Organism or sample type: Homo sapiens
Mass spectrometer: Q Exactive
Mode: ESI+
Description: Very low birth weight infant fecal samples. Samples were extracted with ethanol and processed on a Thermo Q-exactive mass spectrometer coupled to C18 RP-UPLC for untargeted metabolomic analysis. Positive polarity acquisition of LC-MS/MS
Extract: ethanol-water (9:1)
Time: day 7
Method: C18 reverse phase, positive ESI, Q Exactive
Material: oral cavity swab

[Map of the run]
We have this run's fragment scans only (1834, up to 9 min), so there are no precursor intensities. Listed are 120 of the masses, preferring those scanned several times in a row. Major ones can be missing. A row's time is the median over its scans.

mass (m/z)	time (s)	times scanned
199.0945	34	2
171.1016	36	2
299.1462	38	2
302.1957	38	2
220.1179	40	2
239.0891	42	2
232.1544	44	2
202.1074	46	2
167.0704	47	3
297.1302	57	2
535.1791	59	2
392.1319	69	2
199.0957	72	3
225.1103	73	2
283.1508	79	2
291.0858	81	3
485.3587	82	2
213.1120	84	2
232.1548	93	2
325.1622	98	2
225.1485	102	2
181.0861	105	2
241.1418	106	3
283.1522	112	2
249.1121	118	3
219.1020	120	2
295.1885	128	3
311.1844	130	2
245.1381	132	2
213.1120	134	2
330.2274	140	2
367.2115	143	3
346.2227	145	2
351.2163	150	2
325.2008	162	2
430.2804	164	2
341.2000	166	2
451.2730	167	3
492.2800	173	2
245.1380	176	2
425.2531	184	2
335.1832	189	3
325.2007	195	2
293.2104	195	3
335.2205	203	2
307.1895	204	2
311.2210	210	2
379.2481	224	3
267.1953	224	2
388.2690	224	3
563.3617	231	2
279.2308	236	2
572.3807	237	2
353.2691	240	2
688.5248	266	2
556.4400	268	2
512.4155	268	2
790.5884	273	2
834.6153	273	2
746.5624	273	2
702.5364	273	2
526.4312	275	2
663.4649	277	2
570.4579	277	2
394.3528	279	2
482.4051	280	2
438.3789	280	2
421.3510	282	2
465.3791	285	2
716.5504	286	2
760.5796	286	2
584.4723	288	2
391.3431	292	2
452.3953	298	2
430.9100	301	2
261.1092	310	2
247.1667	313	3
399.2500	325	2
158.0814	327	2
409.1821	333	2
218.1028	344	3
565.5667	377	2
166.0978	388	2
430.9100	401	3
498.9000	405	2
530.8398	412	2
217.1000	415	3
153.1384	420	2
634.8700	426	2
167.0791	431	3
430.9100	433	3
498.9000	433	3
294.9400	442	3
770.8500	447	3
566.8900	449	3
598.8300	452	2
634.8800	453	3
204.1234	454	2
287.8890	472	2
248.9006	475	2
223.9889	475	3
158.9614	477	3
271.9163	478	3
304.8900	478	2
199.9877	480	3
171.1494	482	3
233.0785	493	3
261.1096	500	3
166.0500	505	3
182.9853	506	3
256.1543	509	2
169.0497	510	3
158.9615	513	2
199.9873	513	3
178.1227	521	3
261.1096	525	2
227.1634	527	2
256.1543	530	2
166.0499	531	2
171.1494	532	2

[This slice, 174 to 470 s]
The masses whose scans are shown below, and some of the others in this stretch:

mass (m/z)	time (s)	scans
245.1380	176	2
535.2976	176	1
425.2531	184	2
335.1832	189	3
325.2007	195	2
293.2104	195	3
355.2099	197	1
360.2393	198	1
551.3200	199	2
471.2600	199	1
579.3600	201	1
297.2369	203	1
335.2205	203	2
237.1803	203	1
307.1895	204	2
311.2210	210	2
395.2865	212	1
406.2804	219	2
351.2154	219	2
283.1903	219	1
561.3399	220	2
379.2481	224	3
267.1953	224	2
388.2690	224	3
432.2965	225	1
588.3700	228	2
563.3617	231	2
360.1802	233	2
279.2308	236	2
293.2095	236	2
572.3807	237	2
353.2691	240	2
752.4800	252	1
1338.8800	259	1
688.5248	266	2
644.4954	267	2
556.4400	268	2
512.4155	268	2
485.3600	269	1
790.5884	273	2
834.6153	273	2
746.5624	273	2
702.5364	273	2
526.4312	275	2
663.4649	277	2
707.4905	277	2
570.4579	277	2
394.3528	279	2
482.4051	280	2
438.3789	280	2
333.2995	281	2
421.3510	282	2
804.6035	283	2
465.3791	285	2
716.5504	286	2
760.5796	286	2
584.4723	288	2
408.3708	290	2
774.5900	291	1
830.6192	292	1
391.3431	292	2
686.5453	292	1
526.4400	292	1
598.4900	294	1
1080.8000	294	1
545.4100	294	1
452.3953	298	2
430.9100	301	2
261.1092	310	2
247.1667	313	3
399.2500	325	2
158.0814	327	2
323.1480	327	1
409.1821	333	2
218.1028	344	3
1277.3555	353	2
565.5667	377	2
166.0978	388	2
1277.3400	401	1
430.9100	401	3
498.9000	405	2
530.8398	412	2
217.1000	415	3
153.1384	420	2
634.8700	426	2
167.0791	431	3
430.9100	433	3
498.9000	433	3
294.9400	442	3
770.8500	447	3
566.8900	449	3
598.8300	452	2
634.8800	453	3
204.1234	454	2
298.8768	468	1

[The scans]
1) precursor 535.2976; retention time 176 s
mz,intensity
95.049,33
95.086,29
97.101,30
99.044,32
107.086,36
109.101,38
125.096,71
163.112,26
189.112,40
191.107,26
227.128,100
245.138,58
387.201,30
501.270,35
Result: By mass alone: 109.101 C8H13+, 107.086 C8H11+, 97.101 C7H13+, 95.086 C7H11+.

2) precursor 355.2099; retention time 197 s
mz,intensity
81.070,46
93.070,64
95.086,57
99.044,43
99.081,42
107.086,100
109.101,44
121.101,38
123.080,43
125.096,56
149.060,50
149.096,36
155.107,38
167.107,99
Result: Likely formula C19H30O6 ([M+H]+, ion C19H31O6+). (p = 0.84).
Peaks: 81.070: C6H9+; 93.070: C7H9+; 95.086: C7H11+; 99.044: C5H7O2+; 99.081: C6H11O+; 107.086: C8H11+; 109.101: C8H13+; 121.101: C9H13+; 125.096: C8H13O+; 149.060: C9H9O2+; 149.096: C10H13O+; 155.107: C9H15O2+; 167.107: C10H15O2+ (loss of C9H16O4)

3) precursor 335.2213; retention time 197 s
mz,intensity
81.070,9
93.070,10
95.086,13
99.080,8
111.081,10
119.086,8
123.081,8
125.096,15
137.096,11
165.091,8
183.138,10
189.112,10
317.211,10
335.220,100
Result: Tentative composition C18H32NaO4+. (p = 0.78).
Peaks: 81.070: C6H9+; 93.070: C7H9+; 95.086: C7H11+; 99.080: C6H11O+; 111.081: C7H11O+; 119.086: C9H11+; 125.096: C8H13O+; 137.096: C9H13O+ (loss of C9H19NaO3); 165.091: C10H13O2+; 183.138: C11H19O2+ (loss of C7H13NaO2); 189.112: C9H17O4+ (loss of C9H15Na); 317.211: C18H30NaO3+ (loss of H2O); 335.220: C18H32NaO4+ (precursor)

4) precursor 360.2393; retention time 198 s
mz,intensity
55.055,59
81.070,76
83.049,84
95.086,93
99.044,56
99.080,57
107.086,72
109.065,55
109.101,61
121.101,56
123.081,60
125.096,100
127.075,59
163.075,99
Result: Tentatively the lipid FA 18:3;O4 (C18H30O6, [M+NH4]+). (p = 0.55).
Peaks: 55.055: C4H7+; 81.070: C6H9+; 83.049: C5H7O+; 95.086: C7H11+; 99.044: C5H7O2+; 99.080: C6H11O+; 107.086: C8H11+; 109.065: C7H9O+; 109.101: C8H13+; 121.101: C9H13+; 125.096: C8H13O+; 127.075: C7H11O2+; 163.075: C10H11O2+

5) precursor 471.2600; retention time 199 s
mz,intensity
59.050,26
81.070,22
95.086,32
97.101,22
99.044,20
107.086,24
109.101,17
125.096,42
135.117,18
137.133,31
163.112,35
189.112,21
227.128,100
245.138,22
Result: Likely formula C24H38O9 ([M+H]+, ion C24H39O9+). (p = 0.82).
Peaks: 59.050: C3H7O+; 81.070: C6H9+; 95.086: C7H11+; 97.101: C7H13+; 99.044: C5H7O2+; 107.086: C8H11+; 109.101: C8H13+; 125.096: C8H13O+; 135.117: C10H15+; 137.133: C10H17+; 163.112: C11H15O+; 189.112: C9H17O4+; 227.128: C12H19O4+; 245.138: C12H21O5+

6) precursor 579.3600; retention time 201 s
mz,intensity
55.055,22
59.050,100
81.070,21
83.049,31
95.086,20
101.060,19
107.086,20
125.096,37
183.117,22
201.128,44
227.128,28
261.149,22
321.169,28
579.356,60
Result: By mass alone: 107.086 C8H11+, 95.086 C7H11+, 83.049 C5H7O+, 81.070 C6H9+, 59.050 C3H7O+, 55.055 C4H7+.

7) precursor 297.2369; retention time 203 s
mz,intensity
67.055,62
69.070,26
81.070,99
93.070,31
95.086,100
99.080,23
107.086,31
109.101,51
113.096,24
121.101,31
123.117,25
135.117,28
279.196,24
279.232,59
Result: By mass alone: 135.117 C10H15+, 123.117 C9H15+, 121.101 C9H13+, 109.101 C8H13+, 107.086 C8H11+, 95.086 C7H11+, 93.070 C7H9+, 81.070 C6H9+, 69.070 C5H9+, 67.055 C5H7+.

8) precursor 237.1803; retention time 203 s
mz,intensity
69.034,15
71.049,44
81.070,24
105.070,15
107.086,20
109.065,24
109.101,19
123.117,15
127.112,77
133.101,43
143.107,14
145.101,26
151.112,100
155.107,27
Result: Formula candidates: C10H25N2O4+, score 0.12.

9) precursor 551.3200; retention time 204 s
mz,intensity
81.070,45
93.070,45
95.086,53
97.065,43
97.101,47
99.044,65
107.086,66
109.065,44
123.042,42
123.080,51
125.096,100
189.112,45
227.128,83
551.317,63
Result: Formula candidates: C28H48NaO9+, score 0.16. By mass alone: 107.086 C8H11+, 97.101 C7H13+, 95.086 C7H11+, 93.070 C7H9+, 81.070 C6H9+.

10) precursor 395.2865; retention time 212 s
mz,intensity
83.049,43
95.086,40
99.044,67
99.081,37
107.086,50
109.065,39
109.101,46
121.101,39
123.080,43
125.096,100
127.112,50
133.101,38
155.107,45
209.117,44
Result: By mass alone: 133.101 C10H13+, 121.101 C9H13+, 109.101 C8H13+, 107.086 C8H11+, 95.086 C7H11+.

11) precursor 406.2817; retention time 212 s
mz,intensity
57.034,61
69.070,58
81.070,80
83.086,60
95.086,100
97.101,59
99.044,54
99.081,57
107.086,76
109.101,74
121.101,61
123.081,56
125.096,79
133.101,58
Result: Likely formula C20H36O7 ([M+NH4]+, ion C20H40NO7+). (p = 0.78).
Peaks: 57.034: C3H5O+; 69.070: C5H9+; 81.070: C6H9+; 83.086: C6H11+; 95.086: C7H11+; 97.101: C7H13+; 99.044: C5H7O2+; 99.081: C6H11O+; 107.086: C8H11+; 109.101: C8H13+; 121.101: C9H13+; 125.096: C8H13O+; 133.101: C10H13+

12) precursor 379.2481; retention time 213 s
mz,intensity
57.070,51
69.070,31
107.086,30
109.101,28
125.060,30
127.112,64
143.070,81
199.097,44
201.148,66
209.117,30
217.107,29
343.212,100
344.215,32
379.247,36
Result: Likely formula C22H34O5 ([M+H]+, ion C22H35O5+). This scan alone may not settle the call. (p = 0.81).
Peaks: 57.070: C4H9+; 69.070: C5H9+; 107.086: C8H11+; 109.101: C8H13+; 125.060: C7H9O2+; 127.112: C8H15O+; 143.070: C7H11O3+; 199.097: C10H15O4+ (loss of C12H20O); 201.148: C11H21O3+ (loss of C11H14O2); 209.117: C12H17O3+ (loss of C10H18O2); 217.107: C10H17O5+ (loss of C12H18); 379.247: C22H35O5+ (precursor)

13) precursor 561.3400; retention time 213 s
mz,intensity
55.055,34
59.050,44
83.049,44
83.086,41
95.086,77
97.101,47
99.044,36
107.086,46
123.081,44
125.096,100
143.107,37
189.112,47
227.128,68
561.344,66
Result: Formula candidates: C32H49O8+, score 0.25; C25H54O11P+, score 0.09. By mass alone: 107.086 C8H11+, 97.101 C7H13+, 95.086 C7H11+, 83.086 C6H11+, 83.049 C5H7O+, 59.050 C3H7O+, 55.055 C4H7+.

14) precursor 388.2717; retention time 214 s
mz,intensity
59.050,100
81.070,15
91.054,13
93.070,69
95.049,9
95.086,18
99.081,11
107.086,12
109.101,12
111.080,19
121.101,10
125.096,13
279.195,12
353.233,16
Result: Likely formula C20H34O6 ([M+NH4]+, ion C20H38NO6+). (p = 0.83).
Peaks: 59.050: C3H7O+; 81.070: C6H9+; 91.054: C7H7+; 93.070: C7H9+; 95.049: C6H7O+; 95.086: C7H11+; 99.081: C6H11O+; 107.086: C8H11+; 109.101: C8H13+; 111.080: C7H11O+; 121.101: C9H13+; 125.096: C8H13O+; 279.195: C17H27O3+; 353.233: C20H33O5+ (loss of H2O + NH3)

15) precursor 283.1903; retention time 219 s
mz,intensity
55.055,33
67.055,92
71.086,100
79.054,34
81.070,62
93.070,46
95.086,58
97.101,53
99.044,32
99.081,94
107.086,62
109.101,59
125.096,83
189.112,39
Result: Tentatively the lipid FA 16:3;O2 (C16H26O4, [M+H]+). (p = 0.54).
Peaks: 55.055: C4H7+; 67.055: C5H7+; 71.086: C5H11+; 79.054: C6H7+; 81.070: C6H9+; 93.070: C7H9+ (loss of C9H18O4); 95.086: C7H11+ (loss of C9H16O4); 97.101: C7H13+ (loss of C9H14O4); 99.044: C5H7O2+ (loss of C11H20O2); 99.081: C6H11O+ (loss of C10H16O3); 107.086: C8H11+ (loss of C8H16O4); 109.101: C8H13+ (loss of C8H14O4); 125.096: C8H13O+ (loss of C8H14O3); 189.112: C9H17O4+ (loss of C7H10)

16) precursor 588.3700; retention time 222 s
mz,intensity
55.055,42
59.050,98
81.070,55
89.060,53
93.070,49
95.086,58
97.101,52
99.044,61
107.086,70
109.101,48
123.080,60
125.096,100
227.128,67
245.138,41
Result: Likely formula C30H50O10 ([M+NH4]+, ion C30H54NO10+). (p = 0.85).
Peaks: 55.055: C4H7+; 59.050: C3H7O+; 81.070: C6H9+; 89.060: C4H9O2+; 93.070: C7H9+; 95.086: C7H11+; 97.101: C7H13+; 99.044: C5H7O2+; 107.086: C8H11+; 109.101: C8H13+; 125.096: C8H13O+; 227.128: C12H19O4+; 245.138: C12H21O5+

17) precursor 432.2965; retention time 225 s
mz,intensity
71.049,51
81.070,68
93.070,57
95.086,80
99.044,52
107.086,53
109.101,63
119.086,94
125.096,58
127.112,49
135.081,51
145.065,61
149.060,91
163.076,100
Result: Likely formula C22H38O7 ([M+NH4]+, ion C22H42NO7+). (p = 0.83).
Peaks: 71.049: C4H7O+; 81.070: C6H9+; 93.070: C7H9+; 95.086: C7H11+; 99.044: C5H7O2+; 107.086: C8H11+; 109.101: C8H13+; 119.086: C9H11+; 125.096: C8H13O+; 127.112: C8H15O+; 135.081: C9H11O+; 145.065: C10H9O+; 149.060: C9H9O2+; 163.076: C10H11O2+

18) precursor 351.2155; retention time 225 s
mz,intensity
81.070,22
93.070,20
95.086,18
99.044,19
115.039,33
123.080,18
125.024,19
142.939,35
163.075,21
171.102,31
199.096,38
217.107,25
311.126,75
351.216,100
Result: Tentative composition C20H31O5+. (p = 0.70).
Peaks: 81.070: C6H9+; 93.070: C7H9+; 95.086: C7H11+; 99.044: C5H7O2+; 115.039: C5H7O3+; 125.024: C6H5O3+; 163.075: C10H11O2+ (loss of C10H20O3); 171.102: C9H15O3+ (loss of C11H16O2); 199.096: C10H15O4+ (loss of C10H16O); 217.107: C10H17O5+ (loss of C10H14); 351.216: C20H31O5+ (precursor)

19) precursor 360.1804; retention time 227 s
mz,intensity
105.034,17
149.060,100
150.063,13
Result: Tentative composition C20H26NO5+. (p = 0.53).
Peaks: 105.034: C7H5O+; 149.060: C9H9O2+

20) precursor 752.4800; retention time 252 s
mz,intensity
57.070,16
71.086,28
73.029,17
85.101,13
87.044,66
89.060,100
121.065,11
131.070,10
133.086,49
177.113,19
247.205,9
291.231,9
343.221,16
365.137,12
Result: [M+NH4]+ of C34H70O14S; a weak lead is CCCCCCCCCCCCCCOCCOCCOCCOCCOCCOCCOCCOCCOCCOCCOS(=O)(=O)O or something close to it. (p = 0.59).
Peaks: 57.070: C4H9+; 71.086: C5H11+; 73.029: C3H5O2+; 85.101: C6H13+; 87.044: C4H7O2+; 89.060: C4H9O2+; 121.065: C8H9O+; 131.070: C6H11O3+; 133.086: C6H13O3+; 177.113: C8H17O4+; 247.205: C17H27O+; 291.231: C19H31O2+

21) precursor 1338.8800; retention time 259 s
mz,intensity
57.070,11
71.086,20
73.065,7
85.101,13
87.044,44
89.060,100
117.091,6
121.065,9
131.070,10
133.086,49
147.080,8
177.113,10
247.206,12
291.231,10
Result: By mass alone: 89.060 C4H9O2+, 87.044 C4H7O2+, 85.101 C6H13+, 73.065 C4H9O+, 71.086 C5H11+, 57.070 C4H9+. Possible markers: 89.060 (polyethylene glycol unit).

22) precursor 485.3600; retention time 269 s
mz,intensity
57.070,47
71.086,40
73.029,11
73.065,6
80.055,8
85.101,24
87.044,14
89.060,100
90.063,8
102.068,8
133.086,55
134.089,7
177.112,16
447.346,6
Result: Formula candidates: C26H49N2O6+, score 0.10. By mass alone: 89.060 C4H9O2+, 87.044 C4H7O2+, 85.101 C6H13+, 73.065 C4H9O+, 73.029 C3H5O2+, 71.086 C5H11+, 57.070 C4H9+. Possible markers: 89.060 (polyethylene glycol unit).

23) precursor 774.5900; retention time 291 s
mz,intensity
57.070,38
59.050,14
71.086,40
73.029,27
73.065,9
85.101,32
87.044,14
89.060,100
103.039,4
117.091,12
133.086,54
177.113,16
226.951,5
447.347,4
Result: Likely formula C39H80O13 ([M+NH4]+, ion C39H84NO13+). (p = 0.79).
Peaks: 57.070: C4H9+; 59.050: C3H7O+; 71.086: C5H11+; 73.029: C3H5O2+; 73.065: C4H9O+; 85.101: C6H13+; 87.044: C4H7O2+; 89.060: C4H9O2+; 103.039: C4H7O3+; 117.091: C6H13O2+; 133.086: C6H13O3+; 177.113: C8H17O4+
Chance of each structure for C39H80O13 [M+NH4]+: CCCCCCCCCCCCCCCOCCOCCOCCOCCOCCOCCOCCOCCOCCOCCOCCOCCO, p=0.08; CCCCCCCCCCCCCOCC(C)OCC(C)OCCOCCOCCOCCOCCOCCOCCOCCOCCOCCO (in silico), p=0.03; CCCCCCCCCCCCOCC(C)OCC(C)OCC(C)OCCOCCOCCOCCOCCOCCOCCOCCOCCO (in silico), p=0.03; something else, p=0.86

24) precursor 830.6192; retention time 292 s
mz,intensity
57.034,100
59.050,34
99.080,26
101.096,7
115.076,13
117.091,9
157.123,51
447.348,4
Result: Tentative composition C42H88NO14+. (p = 0.56).
Peaks: 57.034: C3H5O+; 59.050: C3H7O+; 99.080: C6H11O+; 101.096: C6H13O+; 115.076: C6H11O2+; 117.091: C6H13O2+; 157.123: C9H17O2+; 447.348: C28H47O4+
Chance of each structure for C42H84O14 [M+NH4]+: C=CCOCC(C)OCC(C)OCC(C)OCC(C)OCC(C)OCC(C)OCC(C)OCC(C)OCC(C)OCC(C)OCC(C)OCC(C)OCC(C)O (in silico), p=0.08; C=CCOC(C)COC(C)COC(C)COC(C)COC(C)COC(C)COC(C)COC(C)COC(C)COC(C)COC(C)COC(C)COC(C)CO (in silico), p=0.05; something else, p=0.87

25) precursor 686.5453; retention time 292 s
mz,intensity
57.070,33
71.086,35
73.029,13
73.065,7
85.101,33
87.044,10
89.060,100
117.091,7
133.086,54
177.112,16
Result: [M+NH4]+ of C35H72O11; a weak lead is CCCCCCCCCCCCCCCOCCOCCOCCOCCOCCOCCOCCOCCOCCOCCO or something close to it. (p = 0.53). Class: Organooxygen compounds.
Peaks: 57.070: C4H9+; 71.086: C5H11+; 73.029: C3H5O2+; 73.065: C4H9O+; 85.101: C6H13+; 87.044: C4H7O2+; 89.060: C4H9O2+; 117.091: C6H13O2+; 133.086: C6H13O3+; 177.112: C8H17O4+
Chance of each structure for C35H72O11 [M+NH4]+: CCCCCCCCCCCCCCCOCCOCCOCCOCCOCCOCCOCCOCCOCCOCCO, p=0.40; something else, p=0.60

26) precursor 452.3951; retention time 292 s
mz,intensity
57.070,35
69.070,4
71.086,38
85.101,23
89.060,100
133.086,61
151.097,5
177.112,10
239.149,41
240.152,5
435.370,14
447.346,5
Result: [M+NH4]+ of C24H50O6; a weak lead is CCCCCCCCCCCCCCOCCOCCOCCOCCOCCO or something close to it. (p = 0.55).
Peaks: 57.070: C4H9+; 69.070: C5H9+; 71.086: C5H11+; 85.101: C6H13+; 151.097: C6H15O4+; 239.149: C10H23O6+; 435.370: C24H51O6+ (loss of NH3)

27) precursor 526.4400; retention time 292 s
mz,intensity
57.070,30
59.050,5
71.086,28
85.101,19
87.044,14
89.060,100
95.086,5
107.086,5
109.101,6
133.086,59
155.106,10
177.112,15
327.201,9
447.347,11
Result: By mass alone: 109.101 C8H13+, 107.086 C8H11+, 95.086 C7H11+, 89.060 C4H9O2+, 87.044 C4H7O2+, 85.101 C6H13+, 71.086 C5H11+, 59.050 C3H7O+, 57.070 C4H9+. Possible markers: 89.060 (polyethylene glycol unit).

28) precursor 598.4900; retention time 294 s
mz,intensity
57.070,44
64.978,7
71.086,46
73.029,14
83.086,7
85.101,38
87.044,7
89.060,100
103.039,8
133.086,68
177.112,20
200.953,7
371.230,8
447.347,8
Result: [M+NH4]+ of C31H64O9; a weak lead is CCCCCCCCCCCCCCCOCCOCCOCCOCCOCCOCCOCCOCCO or something close to it. (p = 0.64).
Peaks: 57.070: C4H9+; 71.086: C5H11+; 73.029: C3H5O2+; 83.086: C6H11+; 85.101: C6H13+; 87.044: C4H7O2+; 103.039: C4H7O3+; 371.230: C16H35O9+

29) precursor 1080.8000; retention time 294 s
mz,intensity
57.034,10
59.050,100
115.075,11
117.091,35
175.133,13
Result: [M+NH4]+ of C54H110O19; best candidate, uncertain: CC(O)COC(C)COC(C)COC(C)COC(C)COC(C)COC(C)COC(C)COC(C)COC(C)COC(C)COC(C)COC(C)COC(C)COC(C)COC(C)COC(C)COC(C)CO. (p = 0.56). Class: Organooxygen compounds.
Peaks: 57.034: C3H5O+; 59.050: C3H7O+; 115.075: C6H11O2+; 117.091: C6H13O2+; 175.133: C9H19O3+
Chance of each structure for C54H110O19 [M+NH4]+: CC(O)COC(C)COC(C)COC(C)COC(C)COC(C)COC(C)COC(C)COC(C)COC(C)COC(C)COC(C)COC(C)COC(C)COC(C)COC(C)COC(C)COC(C)CO, p=0.56; something else, p=0.44

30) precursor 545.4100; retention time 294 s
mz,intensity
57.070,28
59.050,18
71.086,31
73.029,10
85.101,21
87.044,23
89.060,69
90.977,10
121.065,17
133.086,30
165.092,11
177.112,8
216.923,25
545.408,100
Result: By mass alone: 121.065 C8H9O+, 89.060 C4H9O2+, 87.044 C4H7O2+, 85.101 C6H13+, 73.029 C3H5O2+, 71.086 C5H11+, 59.050 C3H7O+, 57.070 C4H9+. Possible markers: 89.060 (polyethylene glycol unit).

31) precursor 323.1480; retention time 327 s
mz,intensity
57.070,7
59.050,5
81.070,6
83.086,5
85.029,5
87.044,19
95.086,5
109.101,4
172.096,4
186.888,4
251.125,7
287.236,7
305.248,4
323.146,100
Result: Tentative composition C15H24NaO6+. This scan alone may not settle the call. (p = 0.74).
Peaks: 57.070: C4H9+; 59.050: C3H7O+; 81.070: C6H9+; 83.086: C6H11+; 85.029: C4H5O2+; 87.044: C4H7O2+; 95.086: C7H11+; 109.101: C8H13+; 251.125: C12H20NaO4+ (loss of C3H4O2); 323.146: C15H24NaO6+ (precursor)

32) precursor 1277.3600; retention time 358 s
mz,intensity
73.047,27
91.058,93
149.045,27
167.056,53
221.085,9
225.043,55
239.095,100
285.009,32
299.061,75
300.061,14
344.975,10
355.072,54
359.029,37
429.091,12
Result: Likely siloxane background ion. (p = 0.95)

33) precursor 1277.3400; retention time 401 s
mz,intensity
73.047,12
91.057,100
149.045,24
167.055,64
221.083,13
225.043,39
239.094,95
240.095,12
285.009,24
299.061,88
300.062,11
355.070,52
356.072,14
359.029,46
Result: Likely siloxane background ion. (p = 0.95)

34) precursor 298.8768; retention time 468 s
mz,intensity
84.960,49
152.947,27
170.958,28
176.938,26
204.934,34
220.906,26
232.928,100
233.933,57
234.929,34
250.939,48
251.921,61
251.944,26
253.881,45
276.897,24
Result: Likely inorganic or metal-containing ion. (p = 0.80)

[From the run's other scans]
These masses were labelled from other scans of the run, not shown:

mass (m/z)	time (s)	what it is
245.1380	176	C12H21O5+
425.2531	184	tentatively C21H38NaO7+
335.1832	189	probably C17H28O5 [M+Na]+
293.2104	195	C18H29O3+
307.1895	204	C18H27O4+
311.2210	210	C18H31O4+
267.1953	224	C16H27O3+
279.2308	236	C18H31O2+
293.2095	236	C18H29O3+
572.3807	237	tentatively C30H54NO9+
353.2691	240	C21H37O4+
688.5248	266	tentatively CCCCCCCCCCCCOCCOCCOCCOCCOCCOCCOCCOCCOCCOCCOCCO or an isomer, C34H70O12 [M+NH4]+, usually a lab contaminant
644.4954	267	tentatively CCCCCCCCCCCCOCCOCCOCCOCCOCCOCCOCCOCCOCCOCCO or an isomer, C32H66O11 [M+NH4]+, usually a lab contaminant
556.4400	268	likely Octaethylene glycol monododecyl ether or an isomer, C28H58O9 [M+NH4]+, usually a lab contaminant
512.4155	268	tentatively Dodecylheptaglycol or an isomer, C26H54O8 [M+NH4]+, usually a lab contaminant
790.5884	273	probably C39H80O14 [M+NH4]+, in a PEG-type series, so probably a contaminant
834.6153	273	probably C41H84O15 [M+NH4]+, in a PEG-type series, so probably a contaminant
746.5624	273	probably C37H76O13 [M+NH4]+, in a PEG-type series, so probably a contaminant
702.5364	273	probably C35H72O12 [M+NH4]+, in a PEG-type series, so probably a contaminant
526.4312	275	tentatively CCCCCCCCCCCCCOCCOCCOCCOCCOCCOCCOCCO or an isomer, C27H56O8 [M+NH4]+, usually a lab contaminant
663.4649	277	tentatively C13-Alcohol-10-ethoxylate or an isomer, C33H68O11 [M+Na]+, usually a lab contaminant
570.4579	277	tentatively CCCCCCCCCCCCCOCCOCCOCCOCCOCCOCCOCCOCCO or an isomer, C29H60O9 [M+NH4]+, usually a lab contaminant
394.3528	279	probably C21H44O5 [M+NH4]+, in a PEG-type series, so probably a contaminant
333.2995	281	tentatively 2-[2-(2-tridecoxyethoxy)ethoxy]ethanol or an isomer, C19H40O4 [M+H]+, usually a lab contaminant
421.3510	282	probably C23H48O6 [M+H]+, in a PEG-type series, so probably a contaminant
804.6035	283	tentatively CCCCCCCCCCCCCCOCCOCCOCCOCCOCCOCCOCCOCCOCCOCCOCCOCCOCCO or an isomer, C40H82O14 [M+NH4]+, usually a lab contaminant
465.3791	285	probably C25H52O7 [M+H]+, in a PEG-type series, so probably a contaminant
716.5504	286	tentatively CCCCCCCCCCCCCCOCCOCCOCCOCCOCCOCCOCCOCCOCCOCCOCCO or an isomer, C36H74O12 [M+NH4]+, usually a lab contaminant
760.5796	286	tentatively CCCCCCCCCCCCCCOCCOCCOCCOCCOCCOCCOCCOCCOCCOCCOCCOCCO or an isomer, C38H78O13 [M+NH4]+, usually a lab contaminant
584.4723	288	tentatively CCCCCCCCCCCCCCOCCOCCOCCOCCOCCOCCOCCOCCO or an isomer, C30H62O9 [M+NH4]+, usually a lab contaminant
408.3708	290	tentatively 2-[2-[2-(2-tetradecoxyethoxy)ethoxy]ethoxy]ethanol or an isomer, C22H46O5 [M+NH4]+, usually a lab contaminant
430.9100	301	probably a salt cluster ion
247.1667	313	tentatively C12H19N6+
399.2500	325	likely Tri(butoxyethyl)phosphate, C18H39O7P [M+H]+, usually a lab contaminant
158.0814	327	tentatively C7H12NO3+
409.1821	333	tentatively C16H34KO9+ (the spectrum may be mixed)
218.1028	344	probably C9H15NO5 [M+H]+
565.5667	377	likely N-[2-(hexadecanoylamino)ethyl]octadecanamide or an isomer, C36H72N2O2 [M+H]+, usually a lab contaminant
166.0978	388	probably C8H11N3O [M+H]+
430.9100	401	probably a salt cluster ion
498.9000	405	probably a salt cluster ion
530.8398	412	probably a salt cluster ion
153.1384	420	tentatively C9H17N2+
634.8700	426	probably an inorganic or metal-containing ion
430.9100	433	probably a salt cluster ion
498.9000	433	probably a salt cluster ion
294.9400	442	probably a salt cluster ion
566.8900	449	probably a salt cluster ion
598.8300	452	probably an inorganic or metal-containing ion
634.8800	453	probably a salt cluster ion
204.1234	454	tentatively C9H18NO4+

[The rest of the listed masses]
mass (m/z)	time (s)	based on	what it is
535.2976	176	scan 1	unassigned
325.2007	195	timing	probably [M+H-H2O]+ of the molecule that gives 360.2393 (tentatively FA 18:3;O4)
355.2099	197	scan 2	probably C19H30O6 [M+H]+
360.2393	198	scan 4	tentatively FA 18:3;O4, C18H30O6 [M+NH4]+
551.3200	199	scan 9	unassigned
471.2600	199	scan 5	probably C24H38O9 [M+H]+
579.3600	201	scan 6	unassigned
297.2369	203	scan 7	unassigned
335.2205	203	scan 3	tentatively C18H32NaO4+
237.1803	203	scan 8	unassigned
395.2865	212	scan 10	unassigned
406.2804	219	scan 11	probably C20H36O7 [M+NH4]+
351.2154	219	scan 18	tentatively C20H31O5+
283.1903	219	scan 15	tentatively FA 16:3;O2, C16H26O4 [M+H]+
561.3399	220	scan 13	unassigned
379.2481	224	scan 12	probably C22H34O5 [M+H]+
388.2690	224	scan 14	probably C20H34O6 [M+NH4]+
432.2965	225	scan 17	probably C22H38O7 [M+NH4]+
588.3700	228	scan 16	probably C30H50O10 [M+NH4]+
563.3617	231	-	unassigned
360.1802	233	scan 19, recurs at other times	tentatively C20H26NO5+ (perhaps background, or a peak's tail)
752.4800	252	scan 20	tentatively CCCCCCCCCCCCCCOCCOCCOCCOCCOCCOCCOCCOCCOCCOCCOS(=O)(=O)O or an isomer, C34H70O14S [M+NH4]+, usually a lab contaminant
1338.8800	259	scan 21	unassigned
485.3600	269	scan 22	unassigned
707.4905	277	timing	probably [M+Na]+ of the molecule that gives 702.5364 (C35H72O12), in a PEG-type series, so probably a contaminant
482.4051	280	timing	probably [M+NH4]+ of the molecule that gives 465.3791 (C25H52O7), in a PEG-type series, so probably a contaminant
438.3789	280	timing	probably [M+NH4]+ of the molecule that gives 421.3510 (C23H48O6), in a PEG-type series, so probably a contaminant
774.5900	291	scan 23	probably C39H80O13 [M+NH4]+
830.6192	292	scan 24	tentatively C42H88NO14+
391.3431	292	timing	probably [M+H]+ of the molecule that gives 408.3708 (C22H46O5), usually a lab contaminant
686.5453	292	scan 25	tentatively CCCCCCCCCCCCCCCOCCOCCOCCOCCOCCOCCOCCOCCOCCOCCO or an isomer, C35H72O11 [M+NH4]+, usually a lab contaminant
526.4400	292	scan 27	unassigned
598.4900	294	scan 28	tentatively CCCCCCCCCCCCCCCOCCOCCOCCOCCOCCOCCOCCOCCO or an isomer, C31H64O9 [M+NH4]+, usually a lab contaminant
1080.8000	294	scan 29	tentatively CC(O)COC(C)COC(C)COC(C)COC(C)COC(C)COC(C)COC(C)COC(C)COC(C)COC(C)COC(C)COC(C)COC(C)COC(C)COC(C)COC(C)COC(C)CO, C54H110O19 [M+NH4]+, usually a lab contaminant
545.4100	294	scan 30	unassigned
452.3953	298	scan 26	tentatively CCCCCCCCCCCCCCOCCOCCOCCOCCOCCO or an isomer, C24H50O6 [M+NH4]+, usually a lab contaminant
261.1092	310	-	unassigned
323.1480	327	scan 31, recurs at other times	tentatively C15H24NaO6+ (perhaps background, or a peak's tail)
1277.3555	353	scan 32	probably a siloxane background ion
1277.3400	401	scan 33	probably a siloxane background ion
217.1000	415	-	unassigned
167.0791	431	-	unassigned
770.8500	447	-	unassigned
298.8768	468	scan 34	probably an inorganic or metal-containing ion

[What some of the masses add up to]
- At 198 s, 2 masses probably come from one molecule, tentatively FA 18:3;O4 (C18H30O6): 360.2393 [M+NH4]+ and 325.2007 [M+H-H2O]+.
- At 273 s, 2 masses probably come from one molecule, C35H72O12, in a PEG-type series, so probably a contaminant: 702.5364 [M+NH4]+ and 707.4905 [M+Na]+.
- At 282 s, 2 masses probably come from one molecule, C23H48O6, in a PEG-type series, so probably a contaminant: 421.3510 [M+H]+ and 438.3789 [M+NH4]+.
- At 285 s, 2 masses probably come from one molecule, C25H52O7, in a PEG-type series, so probably a contaminant: 465.3791 [M+H]+ and 482.4051 [M+NH4]+.
- At 290 s, 2 masses probably come from one molecule, tentatively 2-[2-[2-(2-tetradecoxyethoxy)ethoxy]ethoxy]ethanol or an isomer (C22H46O5), usually a lab contaminant: 408.3708 [M+NH4]+ and 391.3431 [M+H]+.